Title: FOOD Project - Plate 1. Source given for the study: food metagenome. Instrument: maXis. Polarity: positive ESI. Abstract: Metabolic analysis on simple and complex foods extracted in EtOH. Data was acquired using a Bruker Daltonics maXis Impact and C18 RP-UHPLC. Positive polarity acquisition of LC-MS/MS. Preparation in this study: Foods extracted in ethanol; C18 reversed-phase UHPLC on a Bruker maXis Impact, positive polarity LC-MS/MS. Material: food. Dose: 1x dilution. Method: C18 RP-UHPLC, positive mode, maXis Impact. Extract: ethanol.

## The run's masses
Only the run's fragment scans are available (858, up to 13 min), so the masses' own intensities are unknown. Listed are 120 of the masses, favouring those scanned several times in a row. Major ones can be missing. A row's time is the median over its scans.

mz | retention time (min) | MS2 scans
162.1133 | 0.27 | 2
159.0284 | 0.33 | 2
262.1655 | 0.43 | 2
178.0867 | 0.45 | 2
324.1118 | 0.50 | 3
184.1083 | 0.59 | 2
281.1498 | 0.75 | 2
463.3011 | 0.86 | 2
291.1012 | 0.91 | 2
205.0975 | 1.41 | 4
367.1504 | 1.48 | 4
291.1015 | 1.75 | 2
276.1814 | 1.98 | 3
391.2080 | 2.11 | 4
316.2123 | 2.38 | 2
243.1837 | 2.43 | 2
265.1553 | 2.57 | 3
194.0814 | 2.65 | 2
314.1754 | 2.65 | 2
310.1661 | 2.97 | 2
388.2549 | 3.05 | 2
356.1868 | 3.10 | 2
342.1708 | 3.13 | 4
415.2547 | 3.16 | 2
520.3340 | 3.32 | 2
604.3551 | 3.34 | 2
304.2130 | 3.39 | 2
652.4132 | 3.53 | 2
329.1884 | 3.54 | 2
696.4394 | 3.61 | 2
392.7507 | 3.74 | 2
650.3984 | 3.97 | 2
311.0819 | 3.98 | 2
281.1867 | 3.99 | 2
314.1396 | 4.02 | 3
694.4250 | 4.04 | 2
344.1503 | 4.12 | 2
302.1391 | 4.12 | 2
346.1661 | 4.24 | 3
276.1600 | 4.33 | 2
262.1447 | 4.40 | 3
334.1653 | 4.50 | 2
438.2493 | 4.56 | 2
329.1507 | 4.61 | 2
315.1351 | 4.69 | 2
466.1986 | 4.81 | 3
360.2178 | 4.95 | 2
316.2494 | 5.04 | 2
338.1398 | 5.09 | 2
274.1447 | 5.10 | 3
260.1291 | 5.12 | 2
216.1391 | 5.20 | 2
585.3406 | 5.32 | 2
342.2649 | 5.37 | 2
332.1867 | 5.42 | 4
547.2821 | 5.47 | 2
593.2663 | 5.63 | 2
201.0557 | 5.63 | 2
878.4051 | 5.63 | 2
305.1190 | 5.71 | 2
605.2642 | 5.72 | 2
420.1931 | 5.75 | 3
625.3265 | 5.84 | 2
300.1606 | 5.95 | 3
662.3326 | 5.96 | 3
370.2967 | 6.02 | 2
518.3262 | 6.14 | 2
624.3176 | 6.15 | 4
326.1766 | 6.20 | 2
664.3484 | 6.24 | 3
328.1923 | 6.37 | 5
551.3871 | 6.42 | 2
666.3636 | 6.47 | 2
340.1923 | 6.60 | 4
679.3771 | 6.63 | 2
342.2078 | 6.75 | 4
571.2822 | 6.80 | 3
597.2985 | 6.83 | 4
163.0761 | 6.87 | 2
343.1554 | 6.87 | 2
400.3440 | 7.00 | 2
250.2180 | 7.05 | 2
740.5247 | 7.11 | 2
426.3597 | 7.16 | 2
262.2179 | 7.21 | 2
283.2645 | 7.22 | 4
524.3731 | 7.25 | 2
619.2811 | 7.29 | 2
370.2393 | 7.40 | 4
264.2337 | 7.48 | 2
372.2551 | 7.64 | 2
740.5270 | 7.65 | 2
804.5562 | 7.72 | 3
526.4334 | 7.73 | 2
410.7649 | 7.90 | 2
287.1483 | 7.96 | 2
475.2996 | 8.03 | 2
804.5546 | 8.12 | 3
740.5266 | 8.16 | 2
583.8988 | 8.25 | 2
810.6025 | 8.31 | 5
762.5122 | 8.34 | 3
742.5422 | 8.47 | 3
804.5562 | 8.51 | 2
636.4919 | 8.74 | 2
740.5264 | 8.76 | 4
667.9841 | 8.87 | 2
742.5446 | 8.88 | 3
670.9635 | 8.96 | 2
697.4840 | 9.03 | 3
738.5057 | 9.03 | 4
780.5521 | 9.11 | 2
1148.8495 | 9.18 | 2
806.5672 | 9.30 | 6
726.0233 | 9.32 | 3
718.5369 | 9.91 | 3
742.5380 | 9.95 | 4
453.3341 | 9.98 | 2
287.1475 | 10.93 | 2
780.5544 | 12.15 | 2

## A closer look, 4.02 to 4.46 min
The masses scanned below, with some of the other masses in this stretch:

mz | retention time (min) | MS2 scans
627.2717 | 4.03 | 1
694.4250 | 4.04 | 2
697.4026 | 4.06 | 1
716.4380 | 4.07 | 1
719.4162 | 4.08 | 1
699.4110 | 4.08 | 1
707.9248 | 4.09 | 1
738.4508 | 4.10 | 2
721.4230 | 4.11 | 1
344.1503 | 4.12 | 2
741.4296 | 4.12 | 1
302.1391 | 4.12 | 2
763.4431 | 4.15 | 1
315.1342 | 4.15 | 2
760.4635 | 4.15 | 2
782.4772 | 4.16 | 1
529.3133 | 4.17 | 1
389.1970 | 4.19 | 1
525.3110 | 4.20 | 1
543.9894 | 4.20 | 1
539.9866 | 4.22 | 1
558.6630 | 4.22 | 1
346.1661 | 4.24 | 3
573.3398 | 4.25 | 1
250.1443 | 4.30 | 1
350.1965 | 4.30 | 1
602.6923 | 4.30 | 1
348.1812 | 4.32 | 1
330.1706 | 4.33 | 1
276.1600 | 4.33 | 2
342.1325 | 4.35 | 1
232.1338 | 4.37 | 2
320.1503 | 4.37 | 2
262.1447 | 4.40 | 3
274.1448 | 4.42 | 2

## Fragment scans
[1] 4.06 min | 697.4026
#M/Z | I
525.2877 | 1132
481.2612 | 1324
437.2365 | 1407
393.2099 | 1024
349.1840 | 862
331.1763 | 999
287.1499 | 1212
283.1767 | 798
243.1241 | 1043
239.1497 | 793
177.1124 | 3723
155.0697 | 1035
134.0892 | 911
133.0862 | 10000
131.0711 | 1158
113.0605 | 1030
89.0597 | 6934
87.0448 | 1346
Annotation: Small ions: 131.0711 C6H11O3+, 113.0605 C6H9O2+, 89.0597 C4H9O2+, 87.0448 C4H7O2+. Possible markers: 89.0597 (polyethylene glycol unit). No formula scored well. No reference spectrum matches.

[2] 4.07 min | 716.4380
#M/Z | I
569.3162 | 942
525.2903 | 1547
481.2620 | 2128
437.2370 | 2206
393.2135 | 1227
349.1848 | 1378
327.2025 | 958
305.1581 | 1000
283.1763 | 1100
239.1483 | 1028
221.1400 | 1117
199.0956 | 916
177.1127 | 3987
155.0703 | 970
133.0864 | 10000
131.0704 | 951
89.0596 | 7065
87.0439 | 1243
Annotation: Small ions: 89.0596 C4H9O2+, 87.0439 C4H7O2+. Possible markers: 89.0596 (polyethylene glycol unit). No formula scored well. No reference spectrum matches.

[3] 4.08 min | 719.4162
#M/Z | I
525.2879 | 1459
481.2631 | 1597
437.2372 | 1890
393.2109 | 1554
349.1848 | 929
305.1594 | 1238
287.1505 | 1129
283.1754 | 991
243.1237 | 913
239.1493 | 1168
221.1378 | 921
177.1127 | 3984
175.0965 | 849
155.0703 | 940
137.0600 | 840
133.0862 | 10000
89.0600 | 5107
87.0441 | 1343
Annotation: Small ions: 89.0600 C4H9O2+, 87.0441 C4H7O2+. Possible markers: 89.0600 (polyethylene glycol unit). No formula scored well. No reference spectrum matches.

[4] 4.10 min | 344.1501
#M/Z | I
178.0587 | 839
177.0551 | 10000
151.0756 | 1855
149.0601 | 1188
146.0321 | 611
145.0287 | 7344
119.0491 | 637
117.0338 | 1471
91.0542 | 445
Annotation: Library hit: n-feruloyl-3-methoxytyramine; C19H21NO5; [M+H]+; COc1cc(C=CC(O)=NCCc2ccc(O)c(OC)c2)ccc1O. Compound class: Cinnamic acids and derivatives.
Fragment ions:
177.0551 = C10H9O3+
151.0756 = C9H11O2+
149.0601 = C9H9O2+
145.0287 = C9H5O2+
119.0491 = C8H7O+
117.0338 = C8H5O+

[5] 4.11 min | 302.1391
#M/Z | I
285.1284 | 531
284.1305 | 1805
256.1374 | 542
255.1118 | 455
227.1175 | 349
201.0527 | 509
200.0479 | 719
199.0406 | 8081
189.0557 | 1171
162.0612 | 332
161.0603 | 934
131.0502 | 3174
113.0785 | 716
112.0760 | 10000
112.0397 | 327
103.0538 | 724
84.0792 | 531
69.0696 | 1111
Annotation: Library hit: O=C(C1OC1C=Cc1ccc2c(c1)OCO2)N1CCCCC1; C17H19NO4; [M+H]+. Compound class: Benzodioxoles.
Fragment ions:
284.1305 = C17H18NO3+
199.0406 = C12H7O3+
189.0557 = C11H9O3+ (piece *C1OC1C=Cc1ccc2c(c1)OCO2)
161.0603 = C10H9O2+
131.0502 = C9H7O+
112.0760 = C6H10NO+ (piece *C(=O)N1CCCCC1)
103.0538 = C8H7+

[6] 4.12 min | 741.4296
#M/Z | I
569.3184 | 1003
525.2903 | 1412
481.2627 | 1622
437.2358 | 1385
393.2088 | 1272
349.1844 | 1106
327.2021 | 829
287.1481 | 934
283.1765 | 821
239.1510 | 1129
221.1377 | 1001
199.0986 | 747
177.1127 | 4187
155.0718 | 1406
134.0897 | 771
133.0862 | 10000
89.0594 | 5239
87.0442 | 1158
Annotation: Small ions: 89.0594 C4H9O2+, 87.0442 C4H7O2+. Possible markers: 89.0594 (polyethylene glycol unit). No formula scored well. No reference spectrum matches.

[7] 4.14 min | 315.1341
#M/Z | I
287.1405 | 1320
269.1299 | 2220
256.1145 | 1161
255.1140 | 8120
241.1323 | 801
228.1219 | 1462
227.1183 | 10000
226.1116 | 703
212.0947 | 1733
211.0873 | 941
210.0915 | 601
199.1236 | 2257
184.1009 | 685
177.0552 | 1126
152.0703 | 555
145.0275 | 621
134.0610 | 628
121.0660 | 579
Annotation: [M+H]+ of C17H18N2O4; a weak lead is C=CC1=C(C)C(=O)NC1=Cc1[nH]c(C=O)c(CCC(=O)O)c1C or something close to it. Confidence 0.51. Likely class: Tetrapyrroles and derivatives.
Ranked candidates for C17H18N2O4 [M+H]+:
C=CC1=C(C)C(=O)NC1=Cc1[nH]c(C=O)c(CCC(=O)O)c1C, p=0.41
C=CC1=C(C)C(=Cc2[nH]c(C=O)c(CCC(=O)O)c2C)NC1=O, p=0.23
not listed, p=0.36
Fragment ions:
287.1405 = C16H19N2O3+
269.1299 = C16H17N2O2+
255.1140 = C15H15N2O2+
227.1183 = C14H15N2O+
212.0947 = C13H12N2O+•
211.0873 = C13H11N2O+
210.0915 = C14H12NO+
199.1236 = C13H15N2+
177.0552 = C10H9O3+
152.0703 = C8H10NO2+
134.0610 = C8H8NO+
121.0660 = C8H9O+

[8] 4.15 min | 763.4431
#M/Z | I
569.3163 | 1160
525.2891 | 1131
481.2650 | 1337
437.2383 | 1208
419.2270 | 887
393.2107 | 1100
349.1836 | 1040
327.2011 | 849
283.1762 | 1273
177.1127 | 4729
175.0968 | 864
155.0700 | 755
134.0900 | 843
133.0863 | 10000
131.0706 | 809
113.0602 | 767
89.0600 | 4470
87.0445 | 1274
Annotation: Small ions: 89.0600 C4H9O2+, 87.0445 C4H7O2+. Possible markers: 89.0600 (polyethylene glycol unit). No formula scored well. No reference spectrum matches.

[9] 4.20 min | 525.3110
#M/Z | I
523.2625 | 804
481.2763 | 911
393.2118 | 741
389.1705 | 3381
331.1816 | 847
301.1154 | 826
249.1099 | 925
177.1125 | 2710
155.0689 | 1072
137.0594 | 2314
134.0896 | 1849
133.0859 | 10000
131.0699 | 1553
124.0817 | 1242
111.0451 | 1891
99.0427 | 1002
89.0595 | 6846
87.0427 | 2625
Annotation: Small ions: 111.0451 C6H7O2+, 89.0595 C4H9O2+. Possible markers: 89.0595 (polyethylene glycol unit). No formula scored well. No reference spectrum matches.

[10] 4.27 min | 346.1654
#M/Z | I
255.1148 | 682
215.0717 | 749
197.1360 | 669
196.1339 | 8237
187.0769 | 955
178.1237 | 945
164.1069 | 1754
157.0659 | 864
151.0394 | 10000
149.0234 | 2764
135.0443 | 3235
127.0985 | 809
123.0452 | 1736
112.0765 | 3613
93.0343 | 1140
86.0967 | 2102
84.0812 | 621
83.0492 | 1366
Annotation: Ion C19H24NO5+, likely [M+H]+ of C19H23NO5; structure open. Confidence 0.87.
Ranked candidates for C19H23NO5 [M+H]+:
O=C(C=CC=CC(O)C(O)c1ccc2c(c1)OCO2)N1CCCCC1 (in silico), p=0.17
not listed, p=0.83
Fragment ions:
215.0717 = C13H11O3+
196.1339 = C11H18NO2+
187.0769 = C12H11O2+
178.1237 = C11H16NO+
164.1069 = C10H14NO+
157.0659 = C11H9O+
151.0394 = C8H7O3+
149.0234 = C8H5O3+
135.0443 = C8H7O2+
123.0452 = C7H7O2+
112.0765 = C6H10NO+
93.0343 = C6H5O+
86.0967 = C5H12N+
84.0812 = C5H10N+
83.0492 = C5H7O+

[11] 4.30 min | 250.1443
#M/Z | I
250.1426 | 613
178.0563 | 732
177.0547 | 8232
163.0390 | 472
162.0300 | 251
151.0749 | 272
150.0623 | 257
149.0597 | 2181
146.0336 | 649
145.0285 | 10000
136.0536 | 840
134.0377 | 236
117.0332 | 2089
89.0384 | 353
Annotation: Ion formula C14H20NO3+; adduct and structure open. Confidence 1.00. Likely class: Cinnamic acids and derivatives.
Fragment ions:
250.1426 = C14H20NO3+ precursor
177.0547 = C10H9O3+
163.0390 = C9H7O3+
149.0597 = C9H9O2+
117.0332 = C8H5O+

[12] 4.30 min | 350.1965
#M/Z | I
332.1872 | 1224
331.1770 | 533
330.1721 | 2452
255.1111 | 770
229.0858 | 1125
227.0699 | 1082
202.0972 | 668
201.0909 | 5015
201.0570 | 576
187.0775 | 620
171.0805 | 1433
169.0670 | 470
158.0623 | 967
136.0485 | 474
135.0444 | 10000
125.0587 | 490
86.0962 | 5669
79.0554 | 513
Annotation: Ion C19H28NO5+, likely [M+H]+ of C19H27NO5; structure open. Confidence 0.84. Likely class: Benzodioxoles.
Ranked candidates for C19H27NO5 [M+H]+:
O=C(CCCCC(O)C(O)c1ccc2c(c1)OCO2)N1CCCCC1 (in silico), p=0.19
not listed, p=0.81
Fragment ions:
332.1872 = C19H26NO4+
201.0909 = C13H13O2+
171.0805 = C12H11O+
135.0444 = C8H7O2+
86.0962 = C5H12N+
79.0554 = C6H7+

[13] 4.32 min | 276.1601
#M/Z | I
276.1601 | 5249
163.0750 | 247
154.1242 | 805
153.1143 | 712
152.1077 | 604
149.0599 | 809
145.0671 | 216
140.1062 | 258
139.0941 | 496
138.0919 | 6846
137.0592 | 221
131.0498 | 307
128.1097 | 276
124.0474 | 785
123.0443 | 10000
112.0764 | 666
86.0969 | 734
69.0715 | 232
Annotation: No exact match. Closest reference: Piperanine, O=C(C=CCCc1ccc2c(c1)OCO2)N1CCCCC1 ([M+H]+ 288.1594), shifted by -12.0000 (-C). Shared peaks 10, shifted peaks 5. Formula C16H21NO3, [M+H]+.
Fragment ions:
276.1601 = C16H22NO3+ precursor
163.0750 = C10H11O2+
152.1077 = C9H14NO+
149.0599 = C9H9O2+
138.0919 = C8H12NO+
131.0498 = C9H7O+
123.0443 = C7H7O2+
112.0764 = C6H10NO+
86.0969 = C5H12N+

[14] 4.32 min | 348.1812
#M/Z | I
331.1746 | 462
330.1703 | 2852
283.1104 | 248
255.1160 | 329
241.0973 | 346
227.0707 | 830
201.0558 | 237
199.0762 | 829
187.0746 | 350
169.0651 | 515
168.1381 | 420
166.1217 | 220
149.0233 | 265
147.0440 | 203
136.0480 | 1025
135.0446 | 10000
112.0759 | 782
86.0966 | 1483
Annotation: Ion C19H26NO5+, likely [M+H]+ of C19H25NO5; structure open. Confidence 0.98. Likely class: Benzodioxoles.
Ranked candidates for C19H25NO5 [M+H]+:
O=C(C=CCCC(O)C(O)c1ccc2c(c1)OCO2)N1CCCCC1 (in silico), p=0.18
not listed, p=0.82
Fragment ions:
330.1703 = C19H24NO4+
199.0762 = C13H11O2+
169.0651 = C12H9O+
168.1381 = C10H18NO+
135.0446 = C8H7O2+
112.0759 = C6H10NO+
86.0966 = C5H12N+

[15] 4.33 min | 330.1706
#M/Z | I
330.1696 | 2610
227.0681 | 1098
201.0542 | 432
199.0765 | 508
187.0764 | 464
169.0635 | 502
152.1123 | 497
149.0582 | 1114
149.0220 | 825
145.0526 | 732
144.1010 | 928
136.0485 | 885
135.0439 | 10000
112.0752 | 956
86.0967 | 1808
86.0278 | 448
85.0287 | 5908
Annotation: Comes out with scan 14, and the two masses fit one molecule, C19H25NO5, as [M+H]+ there and [M+H-H2O]+ here. That would make the ion C19H24NO4+.
Fragment ions:
330.1696 = C19H24NO4+ precursor
201.0542 = C12H9O3+
199.0765 = C13H11O2+
187.0764 = C12H11O2+
135.0439 = C8H7O2+
112.0752 = C6H10NO+
86.0967 = C5H12N+
85.0287 = C4H5O2+

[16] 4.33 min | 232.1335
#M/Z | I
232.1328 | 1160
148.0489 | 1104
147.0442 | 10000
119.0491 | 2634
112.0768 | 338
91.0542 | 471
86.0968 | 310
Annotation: Ion formula C14H18NO2+; adduct and structure open. Confidence 1.00. Likely class: Cinnamic acids and derivatives.
Fragment ions:
232.1328 = C14H18NO2+ precursor
147.0442 = C9H7O2+
119.0491 = C8H7O+
91.0542 = C7H7+

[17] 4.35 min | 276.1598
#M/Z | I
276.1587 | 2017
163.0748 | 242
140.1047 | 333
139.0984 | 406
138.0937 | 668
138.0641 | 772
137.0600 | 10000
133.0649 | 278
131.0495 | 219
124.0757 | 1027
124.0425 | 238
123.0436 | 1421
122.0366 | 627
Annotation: Ion C16H22NO3+, likely [M+H]+ of C16H21NO3; structure open. Confidence 0.91. Likely class: Phenols.
Fragment ions:
276.1587 = C16H22NO3+ precursor
137.0600 = C8H9O2+
124.0757 = C7H10NO+
123.0436 = C7H7O2+

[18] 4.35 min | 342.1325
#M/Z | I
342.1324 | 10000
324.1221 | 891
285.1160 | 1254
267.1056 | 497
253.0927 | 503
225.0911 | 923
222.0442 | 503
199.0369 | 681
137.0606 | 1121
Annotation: Tentative composition C17H21NNaO5+. Confidence 0.82.
Fragment ions:
342.1324 = C17H21NNaO5+ precursor
324.1221 = C17H19NNaO4+
225.0911 = C15H13O2+
199.0369 = C10H8NaO3+
137.0606 = C8H9O2+

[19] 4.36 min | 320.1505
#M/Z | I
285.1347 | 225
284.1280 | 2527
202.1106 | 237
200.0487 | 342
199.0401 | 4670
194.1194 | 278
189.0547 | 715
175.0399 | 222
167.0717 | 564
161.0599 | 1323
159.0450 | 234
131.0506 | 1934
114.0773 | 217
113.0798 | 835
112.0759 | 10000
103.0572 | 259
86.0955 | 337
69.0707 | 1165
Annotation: Ion C17H22NO5+, likely [M+H]+ of C17H21NO5; structure open. Confidence 0.96. Likely class: Benzodioxoles.
Ranked candidates for C17H21NO5 [M+H]+:
O=C(C(O)C(O)C=Cc1ccc2c(c1)OCO2)N1CCCCC1, p=0.43
O=C(C=CC(O)C(O)c1ccc2c(c1)OCO2)N1CCCCC1, p=0.11
not listed, p=0.46
Fragment ions:
284.1280 = C17H18NO3+
189.0547 = C11H9O3+
167.0717 = C9H11O3+
161.0599 = C10H9O2+
112.0759 = C6H10NO+
69.0707 = C5H9+

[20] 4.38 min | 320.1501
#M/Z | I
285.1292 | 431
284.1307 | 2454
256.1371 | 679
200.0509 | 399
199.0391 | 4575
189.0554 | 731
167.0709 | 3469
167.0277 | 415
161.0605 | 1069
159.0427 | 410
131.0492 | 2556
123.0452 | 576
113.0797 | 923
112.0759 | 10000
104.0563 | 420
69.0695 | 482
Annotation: Ion C17H22NO5+, likely [M+H]+ of C17H21NO5; structure open. Confidence 0.96. Likely class: Benzodioxoles.
Ranked candidates for C17H21NO5 [M+H]+:
O=C(C(O)C(O)C=Cc1ccc2c(c1)OCO2)N1CCCCC1, p=0.43
O=C(C=CC(O)C(O)c1ccc2c(c1)OCO2)N1CCCCC1, p=0.11
not listed, p=0.46
Fragment ions:
284.1307 = C17H18NO3+
189.0554 = C11H9O3+
167.0709 = C9H11O3+
161.0605 = C10H9O2+
131.0492 = C9H7O+
123.0452 = C7H7O2+
112.0759 = C6H10NO+
69.0695 = C5H9+

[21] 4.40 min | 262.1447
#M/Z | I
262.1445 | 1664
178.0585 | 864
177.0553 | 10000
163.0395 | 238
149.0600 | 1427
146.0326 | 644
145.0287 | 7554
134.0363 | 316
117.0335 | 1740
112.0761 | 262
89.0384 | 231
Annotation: Ion formula C15H20NO3+; adduct and structure open. Confidence 1.00. Likely class: Cinnamic acids and derivatives.
Fragment ions:
262.1445 = C15H20NO3+ precursor
177.0553 = C10H9O3+
149.0600 = C9H9O2+
145.0287 = C9H5O2+
117.0335 = C8H5O+

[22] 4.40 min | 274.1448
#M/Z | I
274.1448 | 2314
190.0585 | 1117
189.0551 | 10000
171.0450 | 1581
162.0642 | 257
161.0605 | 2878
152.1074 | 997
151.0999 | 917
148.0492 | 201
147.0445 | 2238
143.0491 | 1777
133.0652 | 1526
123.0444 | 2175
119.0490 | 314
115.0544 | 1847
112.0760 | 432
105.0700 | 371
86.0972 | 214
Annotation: Ion formula C16H20NO3+; adduct and structure open. Confidence 1.00.
Fragment ions:
274.1448 = C16H20NO3+ precursor
189.0551 = C11H9O3+
171.0450 = C11H7O2+
161.0605 = C10H9O2+
152.1074 = C9H14NO+
147.0445 = C9H7O2+
143.0491 = C10H7O+
133.0652 = C9H9O+
123.0444 = C7H7O2+
115.0544 = C9H7+
112.0760 = C6H10NO+

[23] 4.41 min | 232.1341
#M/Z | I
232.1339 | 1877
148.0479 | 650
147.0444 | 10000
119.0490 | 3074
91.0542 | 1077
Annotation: Ion formula C14H18NO2+; adduct and structure open. Confidence 1.00. Likely class: Cinnamic acids and derivatives.
Fragment ions:
232.1339 = C14H18NO2+ precursor
147.0444 = C9H7O2+
119.0490 = C8H7O+
91.0542 = C7H7+

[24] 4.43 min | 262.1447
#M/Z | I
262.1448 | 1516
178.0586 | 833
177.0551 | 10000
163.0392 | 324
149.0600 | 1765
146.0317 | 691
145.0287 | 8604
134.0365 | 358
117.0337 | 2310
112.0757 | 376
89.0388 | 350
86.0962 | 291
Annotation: Ion formula C15H20NO3+; adduct and structure open. Confidence 1.00. Likely class: Cinnamic acids and derivatives.
Fragment ions:
262.1448 = C15H20NO3+ precursor
177.0551 = C10H9O3+
149.0600 = C9H9O2+
145.0287 = C9H5O2+
117.0337 = C8H5O+

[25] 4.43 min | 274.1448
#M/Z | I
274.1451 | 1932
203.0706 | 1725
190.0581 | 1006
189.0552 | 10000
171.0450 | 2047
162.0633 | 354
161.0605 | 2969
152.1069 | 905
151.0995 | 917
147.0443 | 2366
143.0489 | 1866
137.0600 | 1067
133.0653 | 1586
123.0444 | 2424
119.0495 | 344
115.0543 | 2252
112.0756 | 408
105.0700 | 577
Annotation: Ion formula C16H20NO3+; adduct and structure open. Confidence 1.00.
Fragment ions:
274.1451 = C16H20NO3+ precursor
203.0706 = C12H11O3+
189.0552 = C11H9O3+
171.0450 = C11H7O2+
161.0605 = C10H9O2+
152.1069 = C9H14NO+
147.0443 = C9H7O2+
143.0489 = C10H7O+
137.0600 = C8H9O2+
133.0653 = C9H9O+
123.0444 = C7H7O2+
115.0543 = C9H7+
112.0756 = C6H10NO+
105.0700 = C8H9+

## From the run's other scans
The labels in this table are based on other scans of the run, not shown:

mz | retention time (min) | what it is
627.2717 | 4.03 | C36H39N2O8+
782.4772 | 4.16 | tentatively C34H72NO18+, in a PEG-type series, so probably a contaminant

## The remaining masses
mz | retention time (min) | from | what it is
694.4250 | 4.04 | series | probably a PEG-type polymer or detergent, one of a series 44.026 Da apart in neutral mass
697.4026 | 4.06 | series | probably a PEG-type polymer or detergent, one of a series 44.026 Da apart in neutral mass
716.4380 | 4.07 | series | probably a PEG-type polymer or detergent, one of a series 44.026 Da apart in neutral mass
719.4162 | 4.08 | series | probably a PEG-type polymer or detergent, one of a series 44.026 Da apart in neutral mass
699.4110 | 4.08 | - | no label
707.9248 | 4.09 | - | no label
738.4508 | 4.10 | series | probably a PEG-type polymer or detergent, one of a series 44.026 Da apart in neutral mass
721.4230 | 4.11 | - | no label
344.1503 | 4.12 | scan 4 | putatively n-feruloyl-3-methoxytyramine, C19H21NO5 [M+H]+
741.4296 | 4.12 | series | probably a PEG-type polymer or detergent, one of a series 44.026 Da apart in neutral mass
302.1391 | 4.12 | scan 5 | putatively O=C(C1OC1C=Cc1ccc2c(c1)OCO2)N1CCCCC1, C17H19NO4 [M+H]+
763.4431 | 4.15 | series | probably a PEG-type polymer or detergent, one of a series 44.026 Da apart in neutral mass
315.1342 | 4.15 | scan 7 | tentatively C=CC1=C(C)C(=O)NC1=Cc1[nH]c(C=O)c(CCC(=O)O)c1C or an isomer, C17H18N2O4 [M+H]+
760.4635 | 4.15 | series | probably a PEG-type polymer or detergent, one of a series 44.026 Da apart in neutral mass
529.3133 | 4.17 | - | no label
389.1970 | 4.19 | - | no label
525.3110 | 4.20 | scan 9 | no label
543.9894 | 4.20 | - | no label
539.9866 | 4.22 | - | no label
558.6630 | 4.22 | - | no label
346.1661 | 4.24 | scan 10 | probably C19H23NO5 [M+H]+
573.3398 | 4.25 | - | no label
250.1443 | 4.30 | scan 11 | C14H20NO3+
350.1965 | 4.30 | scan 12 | probably C19H27NO5 [M+H]+
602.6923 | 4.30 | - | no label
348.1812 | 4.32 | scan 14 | probably C19H25NO5 [M+H]+
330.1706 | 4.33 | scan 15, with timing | probably [M+H-H2O]+ of the molecule that gives 348.1812 (C19H25NO5)
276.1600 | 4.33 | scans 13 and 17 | probably C16H21NO3 [M+H]+
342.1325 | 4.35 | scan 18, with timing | probably [M+Na]+ of the molecule that gives 320.1503 (C17H21NO5)
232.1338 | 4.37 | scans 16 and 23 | C14H18NO2+
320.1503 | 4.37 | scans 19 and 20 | probably C17H21NO5 [M+H]+
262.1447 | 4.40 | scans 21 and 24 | C15H20NO3+
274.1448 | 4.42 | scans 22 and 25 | C16H20NO3+

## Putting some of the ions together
- At 4.32 min, 2 masses probably come from one molecule, C19H25NO5: 348.1812 [M+H]+ and 330.1706 [M+H-H2O]+.
- At 4.37 min, 2 masses probably come from one molecule, C17H21NO5: 320.1503 [M+H]+ and 342.1325 [M+Na]+.